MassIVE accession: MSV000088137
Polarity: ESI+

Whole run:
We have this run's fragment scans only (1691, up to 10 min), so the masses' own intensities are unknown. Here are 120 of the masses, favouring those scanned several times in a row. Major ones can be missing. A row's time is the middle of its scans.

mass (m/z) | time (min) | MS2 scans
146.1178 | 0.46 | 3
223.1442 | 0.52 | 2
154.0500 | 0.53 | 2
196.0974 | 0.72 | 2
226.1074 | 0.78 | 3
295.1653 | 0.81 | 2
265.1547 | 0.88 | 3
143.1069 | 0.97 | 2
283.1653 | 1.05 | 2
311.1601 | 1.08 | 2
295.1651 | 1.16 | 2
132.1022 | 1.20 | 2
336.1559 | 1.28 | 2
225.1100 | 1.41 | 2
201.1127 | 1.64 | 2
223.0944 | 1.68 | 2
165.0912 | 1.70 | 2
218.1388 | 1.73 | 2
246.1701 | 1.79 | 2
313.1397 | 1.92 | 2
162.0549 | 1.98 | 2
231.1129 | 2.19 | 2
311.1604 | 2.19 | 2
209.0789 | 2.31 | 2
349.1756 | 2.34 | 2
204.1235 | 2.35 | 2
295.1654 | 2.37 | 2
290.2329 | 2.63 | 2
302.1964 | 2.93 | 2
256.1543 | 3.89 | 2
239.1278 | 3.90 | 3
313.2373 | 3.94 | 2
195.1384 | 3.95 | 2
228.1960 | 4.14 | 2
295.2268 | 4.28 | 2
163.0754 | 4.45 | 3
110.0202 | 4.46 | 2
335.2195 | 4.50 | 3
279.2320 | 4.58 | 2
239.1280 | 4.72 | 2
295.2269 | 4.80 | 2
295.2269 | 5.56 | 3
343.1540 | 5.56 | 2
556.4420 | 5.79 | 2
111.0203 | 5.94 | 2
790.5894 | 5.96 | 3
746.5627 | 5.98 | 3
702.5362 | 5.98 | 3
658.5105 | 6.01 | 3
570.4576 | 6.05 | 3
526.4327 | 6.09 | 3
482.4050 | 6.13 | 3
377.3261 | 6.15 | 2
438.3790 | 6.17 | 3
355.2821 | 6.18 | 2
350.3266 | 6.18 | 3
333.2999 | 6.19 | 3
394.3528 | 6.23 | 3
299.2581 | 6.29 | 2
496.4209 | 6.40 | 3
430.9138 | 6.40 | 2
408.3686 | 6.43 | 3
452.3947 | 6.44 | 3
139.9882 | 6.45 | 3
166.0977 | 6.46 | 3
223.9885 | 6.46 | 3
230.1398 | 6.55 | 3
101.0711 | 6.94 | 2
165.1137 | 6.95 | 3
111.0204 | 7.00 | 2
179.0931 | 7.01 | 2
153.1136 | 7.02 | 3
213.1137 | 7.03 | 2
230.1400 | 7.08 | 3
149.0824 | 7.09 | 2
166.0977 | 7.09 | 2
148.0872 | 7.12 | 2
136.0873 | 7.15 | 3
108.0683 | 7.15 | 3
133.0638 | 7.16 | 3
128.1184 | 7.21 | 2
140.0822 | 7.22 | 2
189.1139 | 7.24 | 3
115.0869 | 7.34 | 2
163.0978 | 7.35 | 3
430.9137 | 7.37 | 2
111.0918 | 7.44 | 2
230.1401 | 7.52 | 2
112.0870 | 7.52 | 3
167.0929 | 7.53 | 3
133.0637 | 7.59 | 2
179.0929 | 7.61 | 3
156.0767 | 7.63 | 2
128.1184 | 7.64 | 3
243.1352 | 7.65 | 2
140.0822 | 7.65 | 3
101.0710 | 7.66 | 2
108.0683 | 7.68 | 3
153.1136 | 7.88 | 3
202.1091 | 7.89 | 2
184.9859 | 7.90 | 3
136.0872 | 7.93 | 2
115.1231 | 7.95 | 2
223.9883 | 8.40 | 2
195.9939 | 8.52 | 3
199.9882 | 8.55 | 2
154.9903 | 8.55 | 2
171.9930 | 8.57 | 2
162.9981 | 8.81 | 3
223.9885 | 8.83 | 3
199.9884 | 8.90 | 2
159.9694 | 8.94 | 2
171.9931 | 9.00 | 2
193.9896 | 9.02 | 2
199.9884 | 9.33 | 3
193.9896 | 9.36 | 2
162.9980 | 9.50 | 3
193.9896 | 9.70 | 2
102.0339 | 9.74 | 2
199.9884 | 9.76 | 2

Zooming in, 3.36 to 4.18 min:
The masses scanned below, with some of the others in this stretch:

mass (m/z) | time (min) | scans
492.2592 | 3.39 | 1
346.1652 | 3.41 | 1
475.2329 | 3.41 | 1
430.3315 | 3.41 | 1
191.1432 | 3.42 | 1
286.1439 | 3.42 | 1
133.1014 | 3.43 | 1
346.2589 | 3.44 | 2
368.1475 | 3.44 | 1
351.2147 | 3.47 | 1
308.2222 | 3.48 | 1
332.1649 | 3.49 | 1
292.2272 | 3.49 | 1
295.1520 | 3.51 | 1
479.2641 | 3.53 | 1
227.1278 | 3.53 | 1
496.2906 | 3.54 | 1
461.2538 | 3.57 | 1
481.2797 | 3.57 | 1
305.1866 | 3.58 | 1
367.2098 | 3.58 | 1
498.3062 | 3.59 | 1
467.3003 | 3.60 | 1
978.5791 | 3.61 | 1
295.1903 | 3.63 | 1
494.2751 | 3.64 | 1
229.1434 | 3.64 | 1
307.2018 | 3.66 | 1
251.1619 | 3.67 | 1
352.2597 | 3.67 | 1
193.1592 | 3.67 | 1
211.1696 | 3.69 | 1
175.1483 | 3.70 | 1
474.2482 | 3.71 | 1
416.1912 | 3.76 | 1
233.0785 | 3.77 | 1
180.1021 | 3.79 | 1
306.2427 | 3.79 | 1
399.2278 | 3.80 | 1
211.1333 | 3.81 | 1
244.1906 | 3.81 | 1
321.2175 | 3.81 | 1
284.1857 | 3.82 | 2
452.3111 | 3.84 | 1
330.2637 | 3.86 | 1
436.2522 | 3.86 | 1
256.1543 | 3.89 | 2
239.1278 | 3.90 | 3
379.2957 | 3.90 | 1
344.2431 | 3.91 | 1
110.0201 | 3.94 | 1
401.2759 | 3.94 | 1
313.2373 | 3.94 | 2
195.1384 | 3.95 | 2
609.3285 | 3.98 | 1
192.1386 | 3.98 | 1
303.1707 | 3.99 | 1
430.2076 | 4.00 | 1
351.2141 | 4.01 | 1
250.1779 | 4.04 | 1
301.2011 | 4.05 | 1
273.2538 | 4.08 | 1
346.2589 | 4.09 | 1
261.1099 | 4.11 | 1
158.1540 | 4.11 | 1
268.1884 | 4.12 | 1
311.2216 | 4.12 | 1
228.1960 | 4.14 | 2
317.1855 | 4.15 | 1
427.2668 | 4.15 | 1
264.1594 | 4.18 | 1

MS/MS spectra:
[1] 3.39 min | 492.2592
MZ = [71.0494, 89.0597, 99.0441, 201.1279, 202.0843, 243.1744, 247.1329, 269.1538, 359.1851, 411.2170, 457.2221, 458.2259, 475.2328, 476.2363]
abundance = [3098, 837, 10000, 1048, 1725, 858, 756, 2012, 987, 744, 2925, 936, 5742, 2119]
Ion C26H38NO8+, likely [M+NH4]+ of C26H34O8; structure open.
Fragment ions:
71.0494 C4H7O+
89.0597 C4H9O2+
99.0441 C5H7O2+
201.1279 C14H17O+
243.1744 C17H23O+
247.1329 C15H19O3+
269.1538 C18H21O2+
359.1851 C21H27O5+
411.2170 C25H31O5+
457.2221 C26H33O7+ (loss of H2O + NH3)
475.2328 C26H35O8+ (loss of NH3)

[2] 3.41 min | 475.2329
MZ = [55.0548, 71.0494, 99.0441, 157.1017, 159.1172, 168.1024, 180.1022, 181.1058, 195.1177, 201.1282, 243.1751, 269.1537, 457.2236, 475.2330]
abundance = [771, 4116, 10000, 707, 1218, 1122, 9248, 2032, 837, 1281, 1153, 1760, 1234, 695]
Comes out with scan 1, and the two masses fit one molecule, C26H34O8, as [M+NH4]+ there and [M+H]+ here. The ion is then C26H35O8+.
Fragment ions:
55.0548 C4H7+
71.0494 C4H7O+
99.0441 C5H7O2+
157.1017 C12H13+
159.1172 C12H15+
195.1177 C15H15+
201.1282 C14H17O+
243.1751 C17H23O+
269.1537 C18H21O2+
457.2236 C26H33O7+ (loss of H2O)
475.2330 C26H35O8+ precursor

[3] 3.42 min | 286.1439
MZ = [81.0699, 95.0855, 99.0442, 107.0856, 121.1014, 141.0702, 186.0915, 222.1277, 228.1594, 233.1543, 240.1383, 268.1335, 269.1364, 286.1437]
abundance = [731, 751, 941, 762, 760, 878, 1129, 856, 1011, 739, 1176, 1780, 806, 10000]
The ion is C17H20NO3+.
Fragment ions:
81.0699 C6H9+
95.0855 C7H11+
99.0442 C5H7O2+
107.0856 C8H11+
121.1014 C9H13+
141.0702 C11H9+
186.0915 C12H12NO+
222.1277 C16H16N+ (loss of CH2O2 + H2O)
240.1383 C16H18NO+ (loss of CH2O2)
268.1335 C17H18NO2+ (loss of H2O)
286.1437 C17H20NO3+ precursor

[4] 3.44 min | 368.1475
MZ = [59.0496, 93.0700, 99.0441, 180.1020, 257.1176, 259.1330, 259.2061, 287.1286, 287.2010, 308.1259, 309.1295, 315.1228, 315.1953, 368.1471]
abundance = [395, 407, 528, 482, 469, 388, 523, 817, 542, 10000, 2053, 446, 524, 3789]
Tentative composition C19H23NNaO5+.
Fragment ions:
93.0700 C7H9+
99.0441 C5H7O2+
180.1020 C10H14NO2+
257.1176 C16H17O3+
287.1286 C17H19O4+ (loss of C2H4NNaO)
308.1259 C17H19NNaO3+ (loss of C2H4O2)
315.1228 C18H19O5+ (loss of CH4NNa)
368.1471 C19H23NNaO5+ precursor

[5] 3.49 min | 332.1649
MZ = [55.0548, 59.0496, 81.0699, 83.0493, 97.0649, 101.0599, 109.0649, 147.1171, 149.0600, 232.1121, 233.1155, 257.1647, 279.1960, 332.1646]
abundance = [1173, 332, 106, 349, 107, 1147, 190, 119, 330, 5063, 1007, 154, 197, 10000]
Ion C22H22NO2+, likely [M]+ of C22H22NO2; structure open.
Fragment ions:
55.0548 C4H7+
59.0496 C3H7O+
83.0493 C5H7O+
101.0599 C5H9O2+
149.0600 C9H9O2+
232.1121 C17H14N+
332.1646 C22H22NO2+ precursor
Chance of each structure for C22H22NO2 [M]+:
0.48 5-(3,5-diphenylpyridin-1-ium-1-yl)pentanoic acid, O=C(O)CCCC[n+]1cc(-c2ccccc2)cc(-c2ccccc2)c1
0.06 O=C(O)CCCC[n+]1ccc(C=Cc2cccc3ccccc23)cc1 (in silico)
0.46 something else

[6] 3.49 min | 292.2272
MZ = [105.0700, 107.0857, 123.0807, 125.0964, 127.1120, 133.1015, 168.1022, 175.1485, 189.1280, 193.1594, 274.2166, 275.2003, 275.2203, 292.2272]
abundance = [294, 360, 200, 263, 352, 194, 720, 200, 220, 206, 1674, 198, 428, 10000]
Ion C18H30NO2+, likely [M+H]+ of C18H29NO2; structure open.
Fragment ions:
105.0700 C8H9+
107.0857 C8H11+
123.0807 C8H11O+
125.0964 C8H13O+
127.1120 C8H15O+
133.1015 C10H13+
168.1022 C9H14NO2+
175.1485 C13H19+
189.1280 C13H17O+
193.1594 C13H21O+ (loss of C5H9NO)
274.2166 C18H28NO+ (loss of H2O)
275.2003 C18H27O2+ (loss of NH3)
292.2272 C18H30NO2+ precursor

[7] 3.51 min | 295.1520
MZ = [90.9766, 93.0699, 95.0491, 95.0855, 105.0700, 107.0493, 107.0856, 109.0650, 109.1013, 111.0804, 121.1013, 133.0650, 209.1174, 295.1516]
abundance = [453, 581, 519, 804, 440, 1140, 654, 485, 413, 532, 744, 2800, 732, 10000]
Tentative composition C14H24NaO5+. Another ion of the same compound would help confirm this.
Fragment ions:
93.0699 C7H9+
95.0491 C6H7O+
95.0855 C7H11+
105.0700 C8H9+
107.0493 C7H7O+
107.0856 C8H11+
109.0650 C7H9O+
109.1013 C8H13+
111.0804 C7H11O+
121.1013 C9H13+
133.0650 C9H9O+
209.1174 C12H17O3+
295.1516 C14H24NaO5+ precursor

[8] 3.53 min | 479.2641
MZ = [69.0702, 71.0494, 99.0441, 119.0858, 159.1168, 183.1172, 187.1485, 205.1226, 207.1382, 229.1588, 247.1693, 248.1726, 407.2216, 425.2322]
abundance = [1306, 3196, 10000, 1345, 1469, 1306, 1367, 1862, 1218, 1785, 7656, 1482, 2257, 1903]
The ion is C26H39O8+.
Fragment ions:
69.0702 C5H9+
71.0494 C4H7O+
99.0441 C5H7O2+
119.0858 C9H11+
159.1168 C12H15+
183.1172 C14H15+
187.1485 C14H19+
205.1226 C13H17O2+
207.1382 C13H19O2+
229.1588 C16H21O+
247.1693 C16H23O2+
407.2216 C26H31O4+
425.2322 C26H33O5+ (loss of 3 H2O)

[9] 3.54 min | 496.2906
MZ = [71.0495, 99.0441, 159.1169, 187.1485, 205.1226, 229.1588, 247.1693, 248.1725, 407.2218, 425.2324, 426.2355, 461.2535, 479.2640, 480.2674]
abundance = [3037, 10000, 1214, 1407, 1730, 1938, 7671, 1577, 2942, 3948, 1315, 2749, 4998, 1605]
Ion C26H42NO8+, likely [M+NH4]+ of C26H38O8; structure open.
Fragment ions:
71.0495 C4H7O+
99.0441 C5H7O2+
159.1169 C12H15+
187.1485 C14H19+
205.1226 C13H17O2+
229.1588 C16H21O+
247.1693 C16H23O2+
407.2218 C26H31O4+
425.2324 C26H33O5+
461.2535 C26H37O7+ (loss of H2O + NH3)
479.2640 C26H39O8+ (loss of NH3)

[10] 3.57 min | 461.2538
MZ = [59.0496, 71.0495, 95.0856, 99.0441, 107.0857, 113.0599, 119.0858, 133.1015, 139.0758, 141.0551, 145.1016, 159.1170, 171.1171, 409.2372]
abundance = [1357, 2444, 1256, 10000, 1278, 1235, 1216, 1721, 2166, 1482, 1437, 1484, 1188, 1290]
Appears at about the same time as scan 9, and together they fit one molecule, C26H38O8, as [M+NH4]+ there and [M+H-H2O]+ here. So this ion is probably C26H37O7+.
Fragment ions:
59.0496 C3H7O+
71.0495 C4H7O+
95.0856 C7H11+
99.0441 C5H7O2+
107.0857 C8H11+
113.0599 C6H9O2+
119.0858 C9H11+
133.1015 C10H13+
139.0758 C8H11O2+
141.0551 C7H9O3+
145.1016 C11H13+
159.1170 C12H15+
171.1171 C13H15+

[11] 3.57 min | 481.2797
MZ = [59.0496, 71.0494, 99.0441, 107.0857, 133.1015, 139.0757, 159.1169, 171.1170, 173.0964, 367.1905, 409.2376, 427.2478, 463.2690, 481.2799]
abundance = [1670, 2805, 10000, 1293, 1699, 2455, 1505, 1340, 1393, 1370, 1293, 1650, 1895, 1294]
Tentative composition C26H41O8+.
Fragment ions:
59.0496 C3H7O+
71.0494 C4H7O+
99.0441 C5H7O2+
107.0857 C8H11+
133.1015 C10H13+
139.0757 C8H11O2+
159.1169 C12H15+
171.1170 C13H15+
173.0964 C12H13O+
367.1905 C23H27O4+
409.2376 C26H33O4+
427.2478 C26H35O5+ (loss of 3 H2O)
463.2690 C26H39O7+ (loss of H2O)
481.2799 C26H41O8+ precursor

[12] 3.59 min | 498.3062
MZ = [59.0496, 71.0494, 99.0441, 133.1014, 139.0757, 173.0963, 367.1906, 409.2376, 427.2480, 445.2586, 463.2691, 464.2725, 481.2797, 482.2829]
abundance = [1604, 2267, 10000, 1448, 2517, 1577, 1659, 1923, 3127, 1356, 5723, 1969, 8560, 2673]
Ion C26H44NO8+, likely [M+NH4]+ of C26H40O8; structure open.
Fragment ions:
59.0496 C3H7O+
71.0494 C4H7O+
99.0441 C5H7O2+
133.1014 C10H13+
139.0757 C8H11O2+
173.0963 C12H13O+
367.1906 C23H27O4+
409.2376 C26H33O4+
427.2480 C26H35O5+
445.2586 C26H37O6+ (loss of 2 H2O + NH3)
463.2691 C26H39O7+ (loss of H2O + NH3)
481.2797 C26H41O8+ (loss of NH3)

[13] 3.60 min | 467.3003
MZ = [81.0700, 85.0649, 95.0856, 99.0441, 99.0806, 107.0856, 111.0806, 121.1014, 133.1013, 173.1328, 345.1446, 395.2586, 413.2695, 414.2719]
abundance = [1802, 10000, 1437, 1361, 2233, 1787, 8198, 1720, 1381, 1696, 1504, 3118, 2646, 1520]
Ion C26H43O7+, likely [M+H]+ of C26H42O7; structure open.
Fragment ions:
81.0700 C6H9+
85.0649 C5H9O+
95.0856 C7H11+
99.0441 C5H7O2+
99.0806 C6H11O+
107.0856 C8H11+
111.0806 C7H11O+
121.1014 C9H13+
133.1013 C10H13+
173.1328 C13H17+
395.2586 C26H35O3+
413.2695 C26H37O4+ (loss of 3 H2O)

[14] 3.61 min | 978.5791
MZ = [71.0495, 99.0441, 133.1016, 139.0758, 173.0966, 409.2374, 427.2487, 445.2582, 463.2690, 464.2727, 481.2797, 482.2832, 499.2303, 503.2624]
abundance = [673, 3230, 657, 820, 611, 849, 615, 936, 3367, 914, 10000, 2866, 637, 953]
Elutes with scan 12, and the two masses fit one molecule, C26H40O8, as [M+NH4]+ there and [2M+NH4]+ here. So this ion is probably C52H84NO16+.
Fragment ions:
71.0495 C4H7O+
99.0441 C5H7O2+
133.1016 C10H13+
139.0758 C8H11O2+
173.0966 C12H13O+
409.2374 C26H33O4+
427.2487 C26H35O5+
445.2582 C26H37O6+
463.2690 C26H39O7+
481.2797 C26H41O8+

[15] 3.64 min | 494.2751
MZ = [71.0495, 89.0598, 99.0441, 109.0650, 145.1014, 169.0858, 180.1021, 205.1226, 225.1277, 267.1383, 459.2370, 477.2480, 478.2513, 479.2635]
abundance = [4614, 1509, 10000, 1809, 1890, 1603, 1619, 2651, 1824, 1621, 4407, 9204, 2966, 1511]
Ion C26H40NO8+, likely [M+NH4]+ of C26H36O8; structure open.
Fragment ions:
71.0495 C4H7O+
89.0598 C4H9O2+
99.0441 C5H7O2+
109.0650 C7H9O+
145.1014 C11H13+
169.0858 C9H13O3+
180.1021 C10H14NO2+
205.1226 C13H17O2+
225.1277 C16H17O+
267.1383 C18H19O2+
459.2370 C26H35O7+ (loss of H2O + NH3)
477.2480 C26H37O8+ (loss of NH3)

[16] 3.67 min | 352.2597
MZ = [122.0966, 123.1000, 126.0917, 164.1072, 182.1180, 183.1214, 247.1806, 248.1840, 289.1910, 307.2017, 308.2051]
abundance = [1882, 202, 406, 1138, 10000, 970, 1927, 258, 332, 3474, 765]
Tentative composition C19H34N3O3+.
Fragment ions:
122.0966 C8H12N+
126.0917 C7H12NO+
164.1072 C10H14NO+
182.1180 C10H16NO2+
247.1806 C15H23N2O+
307.2017 C17H27N2O3+ (loss of C2H7N)

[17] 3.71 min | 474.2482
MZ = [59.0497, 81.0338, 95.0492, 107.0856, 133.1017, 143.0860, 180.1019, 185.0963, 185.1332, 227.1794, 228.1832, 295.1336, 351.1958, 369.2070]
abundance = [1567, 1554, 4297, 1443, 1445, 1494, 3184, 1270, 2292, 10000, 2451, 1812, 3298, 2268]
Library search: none. Ranked ion formulas (unconfirmed): C26H36NO7+ 0.64. Under C26H36NO7+: assigned ions: 369.2070 C23H29O4+, 351.1958 C23H27O3+, 295.1336 C19H19O3+, 227.1794 C17H23+, 185.1332 C14H17+, 185.0963 C13H13O+, 180.1019 C10H14NO2+, 143.0860 C11H11+, 133.1017 C10H13+, 107.0856 C8H11+, 95.0492 C6H7O+, 81.0338 C5H5O+, 59.0497 C3H7O+.

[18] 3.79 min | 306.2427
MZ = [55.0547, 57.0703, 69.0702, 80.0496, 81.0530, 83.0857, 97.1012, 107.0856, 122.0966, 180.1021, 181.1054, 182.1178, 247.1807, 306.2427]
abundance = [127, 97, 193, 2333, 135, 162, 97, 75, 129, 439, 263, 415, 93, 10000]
The ion is C19H32NO2+.
Fragment ions:
55.0547 C4H7+
57.0703 C4H9+
69.0702 C5H9+
80.0496 C5H6N+
83.0857 C6H11+
97.1012 C7H13+
122.0966 C8H12N+
180.1021 C10H14NO2+
182.1178 C10H16NO2+
306.2427 C19H32NO2+ precursor

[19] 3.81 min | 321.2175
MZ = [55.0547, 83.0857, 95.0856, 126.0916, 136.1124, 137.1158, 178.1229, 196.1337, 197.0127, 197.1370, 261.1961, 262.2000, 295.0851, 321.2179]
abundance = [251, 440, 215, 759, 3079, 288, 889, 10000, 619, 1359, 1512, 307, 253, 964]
Tentative composition C18H29N2O3+.
Fragment ions:
83.0857 C6H11+
126.0916 C7H12NO+
136.1124 C9H14N+
178.1229 C11H16NO+
196.1337 C11H18NO2+
261.1961 C16H25N2O+ (loss of C2H4O2)
321.2179 C18H29N2O3+ precursor

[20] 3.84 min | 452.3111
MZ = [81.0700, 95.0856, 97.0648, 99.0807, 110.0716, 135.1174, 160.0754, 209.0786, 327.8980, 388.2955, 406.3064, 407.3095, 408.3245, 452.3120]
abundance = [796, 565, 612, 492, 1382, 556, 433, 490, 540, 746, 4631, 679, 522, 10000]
Ion C24H42N3O5+, likely [M+H]+ of C24H41N3O5; structure open.
Fragment ions:
81.0700 C6H9+
95.0856 C7H11+
97.0648 C6H9O+
99.0807 C6H11O+
110.0716 C5H8N3+
135.1174 C10H15+
160.0754 C10H10NO+
388.2955 C23H38N3O2+ (loss of CH2O2 + H2O)
406.3064 C23H40N3O3+ (loss of CH2O2)
452.3120 C24H42N3O5+ precursor
Chance of each structure for C24H41N3O5 [M+H]+:
0.17 O=C(O)CCCCCCCCCCCCCCCCC(=O)NC(Cc1cnc[nH]1)C(=O)O (in silico)
0.83 something else

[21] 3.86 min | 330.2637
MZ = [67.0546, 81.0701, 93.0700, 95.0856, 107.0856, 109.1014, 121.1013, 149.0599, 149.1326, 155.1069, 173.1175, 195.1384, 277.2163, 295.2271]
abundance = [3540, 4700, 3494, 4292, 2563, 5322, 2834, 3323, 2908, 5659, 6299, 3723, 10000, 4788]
Tentative composition C18H36NO4+.
Fragment ions:
67.0546 C5H7+
81.0701 C6H9+
93.0700 C7H9+
95.0856 C7H11+
107.0856 C8H11+
109.1014 C8H13+
121.1013 C9H13+
149.0599 C9H9O2+
149.1326 C11H17+
155.1069 C9H15O2+
173.1175 C9H17O3+
277.2163 C18H29O2+ (loss of 2 H2O + NH3)
295.2271 C18H31O3+ (loss of H2O + NH3)

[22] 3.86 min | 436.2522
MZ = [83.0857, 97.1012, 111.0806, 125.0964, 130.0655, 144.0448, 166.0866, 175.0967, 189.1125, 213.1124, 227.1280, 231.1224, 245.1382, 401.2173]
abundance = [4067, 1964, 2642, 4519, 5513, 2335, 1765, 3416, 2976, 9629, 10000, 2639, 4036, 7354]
The ion is C20H38NO9+.
Fragment ions:
83.0857 C6H11+
97.1012 C7H13+
111.0806 C7H11O+
125.0964 C8H13O+
166.0866 C9H12NO2+
175.0967 C8H15O4+
189.1125 C9H17O4+
213.1124 C11H17O4+
227.1280 C12H19O4+
231.1224 C11H19O5+
245.1382 C12H21O5+
401.2173 C20H33O8+ (loss of H2O + NH3)

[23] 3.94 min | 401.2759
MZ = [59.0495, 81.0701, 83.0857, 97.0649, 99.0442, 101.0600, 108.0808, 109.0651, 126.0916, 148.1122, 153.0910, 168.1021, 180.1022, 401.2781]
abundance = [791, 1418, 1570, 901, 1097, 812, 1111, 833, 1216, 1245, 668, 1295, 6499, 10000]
Tentative composition C22H38N2NaO3+. Another ion of the same compound would help confirm this.
Fragment ions:
59.0495 C3H7O+
81.0701 C6H9+
83.0857 C6H11+
97.0649 C6H9O+
99.0442 C5H7O2+
101.0600 C5H9O2+
108.0808 C7H10N+
109.0651 C7H9O+
126.0916 C7H12NO+
148.1122 C10H14N+
153.0910 C9H13O2+
168.1021 C9H14NO2+
180.1022 C10H14NO2+
401.2781 C22H38N2NaO3+ precursor

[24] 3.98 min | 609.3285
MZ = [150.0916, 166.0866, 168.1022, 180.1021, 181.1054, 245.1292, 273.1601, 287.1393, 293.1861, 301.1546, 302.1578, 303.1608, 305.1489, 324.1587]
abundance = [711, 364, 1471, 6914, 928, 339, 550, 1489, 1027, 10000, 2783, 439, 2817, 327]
Ion C33H45N4O7+, likely [M+H]+ of C33H44N4O7; structure open.
Fragment ions:
150.0916 C9H12NO+
168.1022 C9H14NO2+
180.1021 C10H14NO2+
273.1601 C16H21N2O2+
287.1393 C16H19N2O3+
293.1861 C16H25N2O3+
301.1546 C17H21N2O3+
305.1489 C16H21N2O4+

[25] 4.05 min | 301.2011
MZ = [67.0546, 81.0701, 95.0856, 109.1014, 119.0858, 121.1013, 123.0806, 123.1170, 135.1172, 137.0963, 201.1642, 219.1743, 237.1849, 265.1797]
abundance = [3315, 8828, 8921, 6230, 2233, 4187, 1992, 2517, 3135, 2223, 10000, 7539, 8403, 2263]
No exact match. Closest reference: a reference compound, O=C(O)CCCCCCCCCCC(=O)CCCCC(=O)O ([M+H]+ 315.2166), shifted by -14.0157 (-CH2). Formula C16H28O5, [M+H]+. Reads as one CH2 fewer (demethylated form or lower homolog). The scaffold is a hypothesis.
Fragment ions:
67.0546 C5H7+
81.0701 C6H9+
95.0856 C7H11+
109.1014 C8H13+
119.0858 C9H11+
121.1013 C9H13+
123.0806 C8H11O+
123.1170 C9H15+
135.1172 C10H15+
137.0963 C9H13O+
201.1642 C15H21+
219.1743 C15H23O+
237.1849 C15H25O2+ (loss of CH2O2 + H2O)
265.1797 C16H25O3+ (loss of 2 H2O)

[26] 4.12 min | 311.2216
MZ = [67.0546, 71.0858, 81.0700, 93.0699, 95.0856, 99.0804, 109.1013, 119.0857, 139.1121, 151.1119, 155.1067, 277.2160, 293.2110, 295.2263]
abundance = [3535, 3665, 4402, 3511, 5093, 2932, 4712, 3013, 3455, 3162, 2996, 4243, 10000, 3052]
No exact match. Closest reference: FA 18:2;O ([M+H]+ 297.2424), shifted by +13.9793 (+O -H2). Ion C18H31O4+, neutral C18H30O4. Treat the relationship as a lead only.
Fragment ions:
67.0546 C5H7+
71.0858 C5H11+
81.0700 C6H9+
93.0699 C7H9+
95.0856 C7H11+
99.0804 C6H11O+
109.1013 C8H13+
119.0857 C9H11+
139.1121 C9H15O+
151.1119 C10H15O+
293.2110 C18H29O3+ (loss of H2O)

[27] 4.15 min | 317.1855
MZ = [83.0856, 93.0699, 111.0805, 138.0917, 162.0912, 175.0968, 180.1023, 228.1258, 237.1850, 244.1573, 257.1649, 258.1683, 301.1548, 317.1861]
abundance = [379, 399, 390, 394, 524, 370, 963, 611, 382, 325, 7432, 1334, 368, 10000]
Tentative composition C18H25N2O3+.
Fragment ions:
83.0856 C6H11+
93.0699 C7H9+
111.0805 C7H11O+
138.0917 C8H12NO+
162.0912 C10H12NO+
180.1023 C10H14NO2+
257.1649 C16H21N2O+ (loss of C2H4O2)
301.1548 C17H21N2O3+ (loss of CH4)
317.1861 C18H25N2O3+ precursor

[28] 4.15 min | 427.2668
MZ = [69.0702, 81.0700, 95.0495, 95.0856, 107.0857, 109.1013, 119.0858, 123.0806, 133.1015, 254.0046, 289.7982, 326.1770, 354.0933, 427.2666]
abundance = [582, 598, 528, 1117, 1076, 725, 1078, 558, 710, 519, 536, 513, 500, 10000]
Ion C21H40NaO7+, likely [M+Na]+ of C21H40O7; structure open. Class: Fatty Acyls. Another ion of the same compound would help confirm this.
Fragment ions:
69.0702 C5H9+
81.0700 C6H9+
95.0495 C6H7O+
95.0856 C7H11+
107.0857 C8H11+
109.1013 C8H13+
119.0858 C9H11+
123.0806 C8H11O+
133.1015 C10H13+
427.2666 C21H40NaO7+ precursor

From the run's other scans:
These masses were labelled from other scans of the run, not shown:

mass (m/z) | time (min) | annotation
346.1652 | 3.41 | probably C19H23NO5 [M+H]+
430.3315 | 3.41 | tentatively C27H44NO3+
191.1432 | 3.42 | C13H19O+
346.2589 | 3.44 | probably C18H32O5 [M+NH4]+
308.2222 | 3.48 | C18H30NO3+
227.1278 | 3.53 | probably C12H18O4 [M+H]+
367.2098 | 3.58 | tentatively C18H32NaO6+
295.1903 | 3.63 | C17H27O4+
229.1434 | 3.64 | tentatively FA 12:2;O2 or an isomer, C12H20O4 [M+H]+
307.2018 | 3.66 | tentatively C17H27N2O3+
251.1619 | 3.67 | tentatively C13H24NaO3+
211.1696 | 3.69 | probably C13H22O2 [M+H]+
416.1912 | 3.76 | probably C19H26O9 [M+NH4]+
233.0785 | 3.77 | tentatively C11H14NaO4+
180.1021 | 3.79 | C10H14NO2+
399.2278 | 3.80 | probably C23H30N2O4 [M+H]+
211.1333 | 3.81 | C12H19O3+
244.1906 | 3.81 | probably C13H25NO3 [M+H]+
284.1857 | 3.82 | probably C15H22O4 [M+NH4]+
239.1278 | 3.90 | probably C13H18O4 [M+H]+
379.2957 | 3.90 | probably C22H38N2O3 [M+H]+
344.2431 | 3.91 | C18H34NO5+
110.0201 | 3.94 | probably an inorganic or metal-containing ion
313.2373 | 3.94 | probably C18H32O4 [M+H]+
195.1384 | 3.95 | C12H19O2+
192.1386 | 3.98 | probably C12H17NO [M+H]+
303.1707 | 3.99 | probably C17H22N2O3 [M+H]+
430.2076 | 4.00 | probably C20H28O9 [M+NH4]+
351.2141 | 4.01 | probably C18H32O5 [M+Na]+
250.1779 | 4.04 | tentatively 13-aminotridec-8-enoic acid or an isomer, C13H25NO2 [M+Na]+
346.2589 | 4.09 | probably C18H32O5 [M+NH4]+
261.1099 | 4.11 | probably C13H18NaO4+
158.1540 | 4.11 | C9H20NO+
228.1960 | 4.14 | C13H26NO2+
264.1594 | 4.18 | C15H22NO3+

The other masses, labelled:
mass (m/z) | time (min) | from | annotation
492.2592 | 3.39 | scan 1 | probably C26H34O8 [M+NH4]+
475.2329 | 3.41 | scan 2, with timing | probably [M+H]+ of the molecule that gives 492.2592 (C26H34O8)
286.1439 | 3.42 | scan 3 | C17H20NO3+
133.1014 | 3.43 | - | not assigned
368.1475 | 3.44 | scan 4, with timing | probably [M+Na]+ of the molecule that gives 346.1652 (C19H23NO5)
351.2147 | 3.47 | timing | probably [M+Na]+ of the molecule that gives 346.2589 (C18H32O5)
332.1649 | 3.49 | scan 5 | probably C22H22NO2 [M]+
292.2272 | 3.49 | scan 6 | probably C18H29NO2 [M+H]+
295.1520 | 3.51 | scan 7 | tentatively C14H24NaO5+
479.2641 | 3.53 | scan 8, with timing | probably [M+H]+ of the molecule that gives 496.2906 (C26H38O8)
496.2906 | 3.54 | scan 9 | probably C26H38O8 [M+NH4]+
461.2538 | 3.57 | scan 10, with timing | probably [M+H-H2O]+ of the molecule that gives 496.2906 (C26H38O8)
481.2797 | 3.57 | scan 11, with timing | probably [M+H]+ of the molecule that gives 498.3062 (C26H40O8)
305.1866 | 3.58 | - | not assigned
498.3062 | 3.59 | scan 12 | probably C26H40O8 [M+NH4]+
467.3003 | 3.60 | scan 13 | probably C26H42O7 [M+H]+
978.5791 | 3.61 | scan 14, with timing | probably [2M+NH4]+ of the molecule that gives 498.3062 (C26H40O8)
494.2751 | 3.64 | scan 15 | probably C26H36O8 [M+NH4]+
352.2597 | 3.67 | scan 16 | tentatively C19H34N3O3+
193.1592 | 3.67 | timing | probably [M+H-H2O]+ of the molecule that gives 211.1696 (C13H22O2)
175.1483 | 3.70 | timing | probably [M+H-2H2O]+ of the molecule that gives 211.1696 (C13H22O2)
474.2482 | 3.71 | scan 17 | not assigned
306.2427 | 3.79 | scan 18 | C19H32NO2+
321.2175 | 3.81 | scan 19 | tentatively C18H29N2O3+
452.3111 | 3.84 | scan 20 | probably C24H41N3O5 [M+H]+
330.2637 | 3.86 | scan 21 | tentatively C18H36NO4+
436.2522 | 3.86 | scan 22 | C20H38NO9+
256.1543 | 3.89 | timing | probably [M+NH4]+ of the molecule that gives 239.1278 (C13H18O4)
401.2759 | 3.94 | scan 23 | tentatively C22H38N2NaO3+
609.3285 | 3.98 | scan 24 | probably C33H44N4O7 [M+H]+
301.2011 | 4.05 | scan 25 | probably C16H28O5 [M+H]+
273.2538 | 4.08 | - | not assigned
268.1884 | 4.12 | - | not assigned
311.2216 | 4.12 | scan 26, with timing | probably [M+H-H2O]+ of the molecule that gives 346.2589 (C18H32O5)
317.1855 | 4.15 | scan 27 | tentatively C18H25N2O3+
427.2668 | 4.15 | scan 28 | probably C21H40O7 [M+Na]+

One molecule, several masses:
- At 3.39 min, 2 masses probably come from one molecule, C26H34O8: 492.2592 [M+NH4]+ and 475.2329 [M+H]+.
- At 3.41 min, 2 masses probably come from one molecule, C19H23NO5: 346.1652 [M+H]+ and 368.1475 [M+Na]+.
- At 3.44 min, 2 masses probably come from one molecule, C18H32O5: 346.2589 [M+NH4]+ and 351.2147 [M+Na]+.
- At 3.54 min, 3 masses probably come from one molecule, C26H38O8: 496.2906 [M+NH4]+, 479.2641 [M+H]+ and 461.2538 [M+H-H2O]+.
- At 3.59 min, 3 masses probably come from one molecule, C26H40O8: 498.3062 [M+NH4]+, 481.2797 [M+H]+ and 978.5791 [2M+NH4]+.
- At 3.69 min, 3 masses probably come from one molecule, C13H22O2: 211.1696 [M+H]+, 193.1592 [M+H-H2O]+ and 175.1483 [M+H-2H2O]+.
- At 3.90 min, 2 masses probably come from one molecule, C13H18O4: 239.1278 [M+H]+ and 256.1543 [M+NH4]+.
- At 4.09 min, 2 masses probably come from one molecule, C18H32O5: 346.2589 [M+NH4]+ and 311.2216 [M+H-H2O]+.